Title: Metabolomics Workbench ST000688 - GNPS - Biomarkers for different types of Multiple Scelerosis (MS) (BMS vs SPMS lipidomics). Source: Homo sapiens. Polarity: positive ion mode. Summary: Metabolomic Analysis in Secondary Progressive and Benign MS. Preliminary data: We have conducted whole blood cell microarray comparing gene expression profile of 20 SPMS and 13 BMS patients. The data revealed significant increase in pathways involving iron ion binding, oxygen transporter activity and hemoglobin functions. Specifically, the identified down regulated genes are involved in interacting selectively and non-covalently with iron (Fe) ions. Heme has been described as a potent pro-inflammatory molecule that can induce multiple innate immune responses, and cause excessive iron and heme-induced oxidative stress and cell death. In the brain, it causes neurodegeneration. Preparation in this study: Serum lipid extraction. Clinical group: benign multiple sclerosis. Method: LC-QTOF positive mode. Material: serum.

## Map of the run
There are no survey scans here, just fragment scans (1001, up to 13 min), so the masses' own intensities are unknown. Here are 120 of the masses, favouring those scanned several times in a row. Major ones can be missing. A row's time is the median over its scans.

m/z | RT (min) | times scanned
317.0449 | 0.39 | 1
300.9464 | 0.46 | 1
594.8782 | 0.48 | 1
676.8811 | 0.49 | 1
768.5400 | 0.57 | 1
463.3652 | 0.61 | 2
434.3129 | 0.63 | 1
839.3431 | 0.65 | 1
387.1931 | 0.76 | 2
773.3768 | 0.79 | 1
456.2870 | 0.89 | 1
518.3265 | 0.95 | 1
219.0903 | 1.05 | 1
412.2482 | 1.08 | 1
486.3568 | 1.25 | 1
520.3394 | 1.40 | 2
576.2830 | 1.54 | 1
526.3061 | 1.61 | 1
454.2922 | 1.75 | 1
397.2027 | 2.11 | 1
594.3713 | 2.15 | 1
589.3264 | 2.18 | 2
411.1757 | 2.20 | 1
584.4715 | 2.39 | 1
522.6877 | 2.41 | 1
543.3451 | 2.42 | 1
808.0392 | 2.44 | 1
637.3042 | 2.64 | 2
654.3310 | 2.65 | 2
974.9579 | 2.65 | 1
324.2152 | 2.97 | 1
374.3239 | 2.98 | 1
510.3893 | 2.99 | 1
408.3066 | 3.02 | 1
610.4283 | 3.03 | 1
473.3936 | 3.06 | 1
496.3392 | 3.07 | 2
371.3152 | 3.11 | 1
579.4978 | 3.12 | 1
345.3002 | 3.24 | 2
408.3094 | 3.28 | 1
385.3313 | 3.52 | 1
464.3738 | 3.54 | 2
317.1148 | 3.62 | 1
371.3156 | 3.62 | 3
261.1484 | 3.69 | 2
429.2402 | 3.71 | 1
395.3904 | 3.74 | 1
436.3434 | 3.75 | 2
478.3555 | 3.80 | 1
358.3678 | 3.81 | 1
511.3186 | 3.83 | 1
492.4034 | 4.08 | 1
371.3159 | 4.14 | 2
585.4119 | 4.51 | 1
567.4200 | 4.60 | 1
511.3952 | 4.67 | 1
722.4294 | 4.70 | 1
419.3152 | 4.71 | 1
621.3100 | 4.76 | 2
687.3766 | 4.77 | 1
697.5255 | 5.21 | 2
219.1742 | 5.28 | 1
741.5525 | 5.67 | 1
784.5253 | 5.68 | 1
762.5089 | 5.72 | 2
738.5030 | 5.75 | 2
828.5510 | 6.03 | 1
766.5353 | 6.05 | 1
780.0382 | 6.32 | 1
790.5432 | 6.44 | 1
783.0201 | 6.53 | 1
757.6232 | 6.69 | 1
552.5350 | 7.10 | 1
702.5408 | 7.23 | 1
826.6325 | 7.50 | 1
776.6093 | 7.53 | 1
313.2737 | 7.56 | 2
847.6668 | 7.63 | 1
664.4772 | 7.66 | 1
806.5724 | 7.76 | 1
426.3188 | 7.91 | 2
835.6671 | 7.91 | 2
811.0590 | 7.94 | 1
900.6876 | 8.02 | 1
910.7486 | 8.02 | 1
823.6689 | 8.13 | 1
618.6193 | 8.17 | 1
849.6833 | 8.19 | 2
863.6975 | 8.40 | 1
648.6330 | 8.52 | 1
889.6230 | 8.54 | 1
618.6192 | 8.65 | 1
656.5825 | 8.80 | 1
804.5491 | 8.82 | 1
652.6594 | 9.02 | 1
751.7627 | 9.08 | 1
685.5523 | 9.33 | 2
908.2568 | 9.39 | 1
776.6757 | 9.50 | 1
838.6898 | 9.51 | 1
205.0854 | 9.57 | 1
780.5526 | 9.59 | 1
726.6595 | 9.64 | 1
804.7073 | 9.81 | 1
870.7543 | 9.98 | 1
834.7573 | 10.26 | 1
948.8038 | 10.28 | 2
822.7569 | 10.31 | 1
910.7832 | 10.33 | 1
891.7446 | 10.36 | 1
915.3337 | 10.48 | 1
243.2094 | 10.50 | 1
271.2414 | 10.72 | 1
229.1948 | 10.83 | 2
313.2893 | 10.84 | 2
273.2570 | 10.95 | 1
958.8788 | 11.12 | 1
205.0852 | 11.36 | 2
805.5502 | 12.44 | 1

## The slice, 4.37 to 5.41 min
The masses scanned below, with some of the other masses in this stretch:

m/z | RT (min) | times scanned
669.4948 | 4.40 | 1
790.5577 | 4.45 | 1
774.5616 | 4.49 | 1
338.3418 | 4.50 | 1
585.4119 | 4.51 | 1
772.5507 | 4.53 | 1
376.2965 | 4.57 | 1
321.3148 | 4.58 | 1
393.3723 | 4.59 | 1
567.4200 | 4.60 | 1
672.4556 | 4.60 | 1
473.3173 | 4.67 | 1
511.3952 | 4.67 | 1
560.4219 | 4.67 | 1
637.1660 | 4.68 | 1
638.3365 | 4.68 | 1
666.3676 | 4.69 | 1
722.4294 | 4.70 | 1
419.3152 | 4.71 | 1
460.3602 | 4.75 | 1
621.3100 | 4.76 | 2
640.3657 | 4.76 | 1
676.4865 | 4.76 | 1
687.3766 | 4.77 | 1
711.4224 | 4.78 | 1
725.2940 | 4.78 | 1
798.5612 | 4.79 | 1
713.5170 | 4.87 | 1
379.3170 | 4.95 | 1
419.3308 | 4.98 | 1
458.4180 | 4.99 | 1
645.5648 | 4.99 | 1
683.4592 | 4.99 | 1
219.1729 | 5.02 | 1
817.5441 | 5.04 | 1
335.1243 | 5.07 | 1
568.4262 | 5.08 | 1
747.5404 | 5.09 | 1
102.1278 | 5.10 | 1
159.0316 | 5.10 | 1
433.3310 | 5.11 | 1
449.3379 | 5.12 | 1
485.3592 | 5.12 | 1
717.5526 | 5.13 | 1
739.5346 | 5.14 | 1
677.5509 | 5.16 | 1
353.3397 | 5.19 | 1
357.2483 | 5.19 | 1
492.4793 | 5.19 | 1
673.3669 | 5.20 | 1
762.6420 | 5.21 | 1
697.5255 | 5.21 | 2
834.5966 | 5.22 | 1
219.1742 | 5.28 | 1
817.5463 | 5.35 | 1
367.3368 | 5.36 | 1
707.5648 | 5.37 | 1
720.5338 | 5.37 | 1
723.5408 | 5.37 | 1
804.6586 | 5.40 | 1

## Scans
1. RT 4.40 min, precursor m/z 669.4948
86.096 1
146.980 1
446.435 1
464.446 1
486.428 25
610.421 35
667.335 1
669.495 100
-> Tentatively the lipid SM 30:1;O2 (C35H71N2O6P, [M+Na]+). Confidence 0.54.
Annotated peaks: 669.495 precursor | 610.421 C32H62NNaO6P+ (C3H9N lost)

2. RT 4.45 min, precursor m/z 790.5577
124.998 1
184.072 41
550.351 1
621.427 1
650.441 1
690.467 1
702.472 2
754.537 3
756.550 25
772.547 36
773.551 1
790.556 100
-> Best ion formula, uncertain: C42H81NO10P+. Confidence 0.69.
Annotated peaks: 790.556 precursor | 772.547 C42H79NO9P+ (H2O lost) | 754.537 C42H77NO8P+ (2 H2O lost) | 702.472 C37H69NO9P+ (C5H12O lost) | 184.072 C5H15NO4P+

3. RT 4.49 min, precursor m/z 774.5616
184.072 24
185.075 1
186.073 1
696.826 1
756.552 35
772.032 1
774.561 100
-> Probably PC 34:2;O, C42H80NO9P, as [M+H]+. Confidence 0.75.
Annotated peaks: 774.561 precursor | 756.552 C42H79NO8P+ (H2O lost) | 184.072 C5H15NO4P+

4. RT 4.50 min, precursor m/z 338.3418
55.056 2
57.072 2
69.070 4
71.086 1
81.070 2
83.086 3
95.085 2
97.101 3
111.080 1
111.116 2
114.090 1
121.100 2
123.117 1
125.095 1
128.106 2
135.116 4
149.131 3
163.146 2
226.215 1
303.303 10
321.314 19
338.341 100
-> [M+H]+ of FA 22:1 amide, C22H43NO; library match, given at the level the spectrum supports.
Annotated peaks: 338.341 precursor | 321.314 C22H41O+ (NH3 lost) | 303.303 C22H39+ (H2O + NH3 lost) | 226.215 C14H28NO+ (C8H16 lost) | 163.146 C12H19+ | 149.131 C11H17+ | 135.116 C10H15+ | 128.106 C7H14NO+ | 125.095 C8H13O+ | 123.117 C9H15+ | 121.100 C9H13+ | 114.090 C6H12NO+ | 111.116 C8H15+ | 111.080 C7H11O+ | 97.101 C7H13+ | 95.085 C7H11+ | 83.086 C6H11+ | 81.070 C6H9+ | 71.086 C5H11+ | 69.070 C5H9+

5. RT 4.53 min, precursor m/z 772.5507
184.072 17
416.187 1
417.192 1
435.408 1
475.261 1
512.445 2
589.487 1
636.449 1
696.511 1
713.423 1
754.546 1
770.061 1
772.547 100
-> Probably PC 34:3;O, C42H78NO9P, as [M+H]+. Confidence 0.83.
Annotated peaks: 772.547 precursor | 696.511 C36H75NO9P+ (C6H4 lost) | 512.445 C34H58NO2+ | 184.072 C5H15NO4P+

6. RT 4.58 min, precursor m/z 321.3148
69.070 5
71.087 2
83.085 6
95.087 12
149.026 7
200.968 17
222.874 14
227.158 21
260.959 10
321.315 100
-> Appears at about the same time as scan 4, and together they fit one molecule, C22H43NO, as [M+H]+ there and [M+H-NH3]+ here. So this ion is probably C22H41O+.

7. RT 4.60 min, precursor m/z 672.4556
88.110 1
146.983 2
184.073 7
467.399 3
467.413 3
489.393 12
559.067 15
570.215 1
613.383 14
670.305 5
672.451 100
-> Best ion formula, uncertain: C34H68NNaO8P+. Confidence 0.78. Class: Glycerophospholipids.
Annotated peaks: 672.451 precursor | 613.383 C31H59NaO8P+ (C3H9N lost) | 146.983 C4H4O4P+

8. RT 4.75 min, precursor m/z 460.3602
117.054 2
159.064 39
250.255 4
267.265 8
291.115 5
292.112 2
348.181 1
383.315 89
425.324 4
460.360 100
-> Best ion formula, uncertain: C25H50NO6+.
Annotated peaks: 460.360 precursor | 425.324 C25H45O5+ (H2O + NH3 lost) | 383.315 C23H43O4+ (C2H7NO2 lost) | 159.064 C7H11O4+

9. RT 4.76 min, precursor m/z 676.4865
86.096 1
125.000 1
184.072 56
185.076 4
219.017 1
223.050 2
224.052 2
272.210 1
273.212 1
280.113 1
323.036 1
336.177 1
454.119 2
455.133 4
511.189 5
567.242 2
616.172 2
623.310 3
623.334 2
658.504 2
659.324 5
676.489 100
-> Ion C36H71NO8P+, likely [M+H]+ of C36H70NO8P; structure open. Confidence 0.72.
Annotated peaks: 676.489 precursor | 184.072 C5H15NO4P+

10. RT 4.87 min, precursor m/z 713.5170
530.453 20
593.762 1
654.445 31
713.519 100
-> Tentatively the lipid SM 32:1;O3 (C37H75N2O7P, [M+Na]+). Another ion of the same compound would help confirm this. Confidence 0.56.
Annotated peaks: 713.519 precursor | 654.445 C34H66NNaO7P+ (C3H9N lost)

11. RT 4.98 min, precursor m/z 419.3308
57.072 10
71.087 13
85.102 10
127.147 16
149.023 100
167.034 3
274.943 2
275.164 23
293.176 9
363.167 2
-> Small ions: 127.147 C9H19+, 85.102 C6H13+. Formula candidates: C23H48O4P+, score 0.18. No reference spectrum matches.

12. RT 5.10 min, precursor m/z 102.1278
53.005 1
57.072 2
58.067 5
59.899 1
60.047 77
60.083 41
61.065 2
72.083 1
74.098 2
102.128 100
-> Best ion formula, uncertain: C6H16N+.

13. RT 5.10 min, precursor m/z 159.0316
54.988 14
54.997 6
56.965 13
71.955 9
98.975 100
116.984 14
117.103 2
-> Reads as inorganic or metal-containing ion. Confidence 0.80.

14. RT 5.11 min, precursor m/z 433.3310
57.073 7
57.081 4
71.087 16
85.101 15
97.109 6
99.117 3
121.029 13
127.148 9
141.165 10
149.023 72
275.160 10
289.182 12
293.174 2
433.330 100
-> Ion C27H45O4+, likely [M+H]+ of C27H44O4; structure open. Confidence 0.98.
Annotated peaks: 433.330 precursor | 149.023 C8H5O3+ | 127.148 C9H19+ | 121.029 C7H5O2+ | 99.117 C7H15+ | 85.101 C6H13+ | 71.087 C5H11+

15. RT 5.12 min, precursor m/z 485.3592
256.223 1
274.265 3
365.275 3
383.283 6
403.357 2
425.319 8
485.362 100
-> Best ion formula, uncertain: C29H50NaO4+. Another ion of the same compound would help confirm this.

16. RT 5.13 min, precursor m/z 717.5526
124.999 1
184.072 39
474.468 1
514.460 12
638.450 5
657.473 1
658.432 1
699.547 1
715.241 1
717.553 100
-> Best ion formula, uncertain: C39H78N2O7P+. Confidence 0.66.
Annotated peaks: 717.553 precursor | 184.072 C5H15NO4P+

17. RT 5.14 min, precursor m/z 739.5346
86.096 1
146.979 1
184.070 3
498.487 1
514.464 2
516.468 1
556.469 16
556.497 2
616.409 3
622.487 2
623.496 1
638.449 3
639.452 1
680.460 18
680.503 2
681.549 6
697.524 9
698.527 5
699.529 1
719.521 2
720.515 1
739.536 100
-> Probably SM 34:2;O3, C39H77N2O7P, as [M+Na]+. Confidence 0.77.
Annotated peaks: 739.536 precursor | 697.524 C37H75N2NaO6P+ (C2H2O lost) | 680.460 C36H68NNaO7P+ (C3H9N lost) | 514.464 C34H60NO2+ | 498.487 C31H64NO3+ | 86.096 C5H12N+

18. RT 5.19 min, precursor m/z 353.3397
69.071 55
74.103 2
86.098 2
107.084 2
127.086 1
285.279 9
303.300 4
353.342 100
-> Ion C23H45O2+, likely [M+H]+ of C23H44O2; structure open. Confidence 0.77. Class: Fatty Acyls.
Candidates for C23H44O2 [M+H]+, with the chance of each: 3-methylbut-3-enyl octadecanoate, C=C(C)CCOC(=O)CCCCCCCCCCCCCCCCC (0.21) | other (0.79)
Annotated peaks: 353.342 precursor | 285.279 C18H37O2+ (C5H8 lost) | 69.071 C5H9+

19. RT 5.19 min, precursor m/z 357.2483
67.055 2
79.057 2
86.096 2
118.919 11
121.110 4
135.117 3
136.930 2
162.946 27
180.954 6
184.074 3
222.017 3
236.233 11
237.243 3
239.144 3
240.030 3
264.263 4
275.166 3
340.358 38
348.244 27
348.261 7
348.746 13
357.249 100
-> Small ions: 135.117 C10H15+, 86.096 C5H12N+, 67.055 C5H7+. No formula scored well. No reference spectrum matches.

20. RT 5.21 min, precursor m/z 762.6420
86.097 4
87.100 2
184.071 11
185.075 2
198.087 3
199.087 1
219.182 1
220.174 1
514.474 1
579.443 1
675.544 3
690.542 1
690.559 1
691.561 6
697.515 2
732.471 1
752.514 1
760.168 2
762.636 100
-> Best ion formula, uncertain: C42H87N3O6P+. What was isolated is the M+2 isotope of that ion. Confidence 0.69.

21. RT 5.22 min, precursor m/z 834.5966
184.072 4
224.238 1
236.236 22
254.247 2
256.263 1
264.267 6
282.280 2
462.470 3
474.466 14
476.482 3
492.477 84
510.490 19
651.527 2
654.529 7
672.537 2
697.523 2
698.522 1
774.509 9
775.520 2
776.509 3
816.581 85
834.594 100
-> Tentatively the lipid Hex2Cer 32:1;O2 (C44H83NO13, [M+H]+). Confidence 0.57.
Annotated peaks: 834.594 precursor | 816.581 C44H82NO12+ (H2O lost) | 654.529 C38H72NO7+ (C6H12O6 lost) | 510.490 C32H64NO3+ | 492.477 C32H62NO2+ | 474.466 C32H60NO+ | 264.267 C18H34N+ | 236.236 C16H30N+

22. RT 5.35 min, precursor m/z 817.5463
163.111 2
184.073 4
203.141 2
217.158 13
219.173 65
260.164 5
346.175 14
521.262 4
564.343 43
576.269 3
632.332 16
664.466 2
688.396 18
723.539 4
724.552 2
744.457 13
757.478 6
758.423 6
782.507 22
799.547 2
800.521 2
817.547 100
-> Ion C48H73N4O7+, likely [M+NH4]+ of C48H69N3O7; structure open. Confidence 0.73. Class: Benzene and substituted derivatives.
Candidates for C48H69N3O7 [M+NH4]+, with the chance of each: CC(C)(C)c1cc(Cn2c(=O)n(Cc3cc(C(C)(C)C)c(O)c(C(C)(C)C)c3)c(=O)n(C(O)c3cc(C(C)(C)C)c(O)c(C(C)(C)C)c3)c2=O)cc(C(C)(C)C)c1O (in silico) (0.12) | CC(C)(C)c1cc(Cn2c(=O)n(Cc3cc(C(C)(C)C)c(O)c(C(C)(C)C)c3)c(=O)n(Cc3cc(C(C)(C)C)c(O)c(C(C)(C)CO)c3)c2=O)cc(C(C)(C)C)c1O (in silico) (0.04) | other (0.84)
Annotated peaks: 817.547 precursor | 782.507 C48H68N3O6+ (H2O + NH3 lost) | 757.478 C46H65N2O7+ (C2H8N2 lost) | 744.457 C44H62N3O7+ (C4H11N lost) | 688.396 C40H54N3O7+ (C8H19N lost) | 632.332 C36H46N3O7+ (C12H27N lost) | 576.269 C32H38N3O7+ | 564.343 C33H46N3O5+ | 521.262 C30H37N2O6+ | 346.175 C18H24N3O4+ | 260.164 C16H22NO2+ | 219.173 C15H23O+ | 217.158 C15H21O+

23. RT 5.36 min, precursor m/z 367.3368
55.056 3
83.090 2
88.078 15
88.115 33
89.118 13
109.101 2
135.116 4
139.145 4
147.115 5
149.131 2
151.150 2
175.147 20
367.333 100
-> Small ions: 135.116 C10H15+, 109.101 C8H13+. No formula scored well. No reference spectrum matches.

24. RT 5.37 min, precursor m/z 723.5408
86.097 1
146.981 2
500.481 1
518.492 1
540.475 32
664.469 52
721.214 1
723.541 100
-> Tentatively the lipid SM 34:2;O2 (C39H77N2O6P, [M+Na]+). Confidence 0.55.
Annotated peaks: 723.541 precursor | 664.469 C36H68NNaO6P+ (C3H9N lost)

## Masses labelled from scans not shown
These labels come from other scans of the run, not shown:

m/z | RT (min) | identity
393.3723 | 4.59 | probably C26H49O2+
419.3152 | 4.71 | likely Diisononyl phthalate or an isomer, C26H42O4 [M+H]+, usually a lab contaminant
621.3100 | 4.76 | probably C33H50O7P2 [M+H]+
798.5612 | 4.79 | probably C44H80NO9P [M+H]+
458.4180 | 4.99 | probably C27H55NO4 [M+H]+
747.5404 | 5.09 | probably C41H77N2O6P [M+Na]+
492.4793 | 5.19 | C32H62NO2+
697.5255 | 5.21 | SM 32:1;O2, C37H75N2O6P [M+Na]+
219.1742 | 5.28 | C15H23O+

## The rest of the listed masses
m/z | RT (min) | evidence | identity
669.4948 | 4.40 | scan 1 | tentatively SM 30:1;O2, C35H71N2O6P [M+Na]+
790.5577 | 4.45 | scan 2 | tentatively C42H81NO10P+
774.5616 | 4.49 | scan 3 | likely PC 34:2;O, C42H80NO9P [M+H]+
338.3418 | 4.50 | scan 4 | putatively FA 22:1 amide, C22H43NO [M+H]+, usually a lab contaminant
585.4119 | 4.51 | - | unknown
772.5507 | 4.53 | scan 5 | likely PC 34:3;O, C42H78NO9P [M+H]+
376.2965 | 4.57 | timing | probably [M+K]+ of the molecule that gives 338.3418 (putatively FA 22:1 amide), usually a lab contaminant
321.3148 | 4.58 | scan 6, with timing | probably [M+H-NH3]+ of the molecule that gives 338.3418 (putatively FA 22:1 amide), usually a lab contaminant
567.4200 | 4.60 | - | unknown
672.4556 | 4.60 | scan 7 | tentatively C34H68NNaO8P+
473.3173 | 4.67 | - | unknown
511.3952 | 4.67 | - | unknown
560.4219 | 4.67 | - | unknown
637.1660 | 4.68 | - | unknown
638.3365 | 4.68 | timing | probably [M+NH4]+ of the molecule that gives 621.3100 (C33H50O7P2)
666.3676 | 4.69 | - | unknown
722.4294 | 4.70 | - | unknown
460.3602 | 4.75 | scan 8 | tentatively C25H50NO6+
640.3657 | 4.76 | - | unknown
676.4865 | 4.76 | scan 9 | probably C36H70NO8P [M+H]+
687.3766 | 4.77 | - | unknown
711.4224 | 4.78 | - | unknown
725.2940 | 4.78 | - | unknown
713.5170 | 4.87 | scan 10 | tentatively SM 32:1;O3, C37H75N2O7P [M+Na]+
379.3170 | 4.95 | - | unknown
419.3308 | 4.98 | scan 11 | unknown
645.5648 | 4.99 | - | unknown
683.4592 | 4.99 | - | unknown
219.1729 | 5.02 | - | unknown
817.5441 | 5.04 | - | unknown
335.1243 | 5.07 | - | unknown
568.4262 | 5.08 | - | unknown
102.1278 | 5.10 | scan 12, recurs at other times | tentatively C6H16N+ (perhaps background, or a peak's tail)
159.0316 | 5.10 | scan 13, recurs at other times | probably an inorganic or metal-containing ion (perhaps background, or a peak's tail)
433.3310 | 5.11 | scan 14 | probably C27H44O4 [M+H]+
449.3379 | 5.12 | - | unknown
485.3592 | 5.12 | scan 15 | tentatively C29H50NaO4+
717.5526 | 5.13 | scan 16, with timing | probably [M+H]+ of the molecule that gives 739.5346 (likely SM 34:2;O3)
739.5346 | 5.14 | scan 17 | likely SM 34:2;O3, C39H77N2O7P [M+Na]+
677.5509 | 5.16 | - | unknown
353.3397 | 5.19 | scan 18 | probably C23H44O2 [M+H]+
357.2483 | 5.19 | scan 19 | unknown
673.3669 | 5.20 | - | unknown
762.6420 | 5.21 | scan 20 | perhaps an isotope peak of C42H87N3O6P+
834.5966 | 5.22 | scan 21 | tentatively Hex2Cer 32:1;O2, C44H83NO13 [M+H]+
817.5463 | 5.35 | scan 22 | probably C48H69N3O7 [M+NH4]+
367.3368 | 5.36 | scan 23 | unknown
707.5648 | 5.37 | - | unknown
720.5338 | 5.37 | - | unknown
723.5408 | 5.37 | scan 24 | tentatively SM 34:2;O2, C39H77N2O6P [M+Na]+
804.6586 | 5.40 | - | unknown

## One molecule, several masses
- At 4.50 min, 3 masses probably come from one molecule, putatively FA 22:1 amide (C22H43NO), usually a lab contaminant: 338.3418 [M+H]+, 376.2965 [M+K]+ and 321.3148 [M+H-NH3]+.
- At 4.76 min, 2 masses probably come from one molecule, C33H50O7P2: 621.3100 [M+H]+ and 638.3365 [M+NH4]+.
- At 5.14 min, 2 masses probably come from one molecule, likely SM 34:2;O3 (C39H77N2O7P): 739.5346 [M+Na]+ and 717.5526 [M+H]+.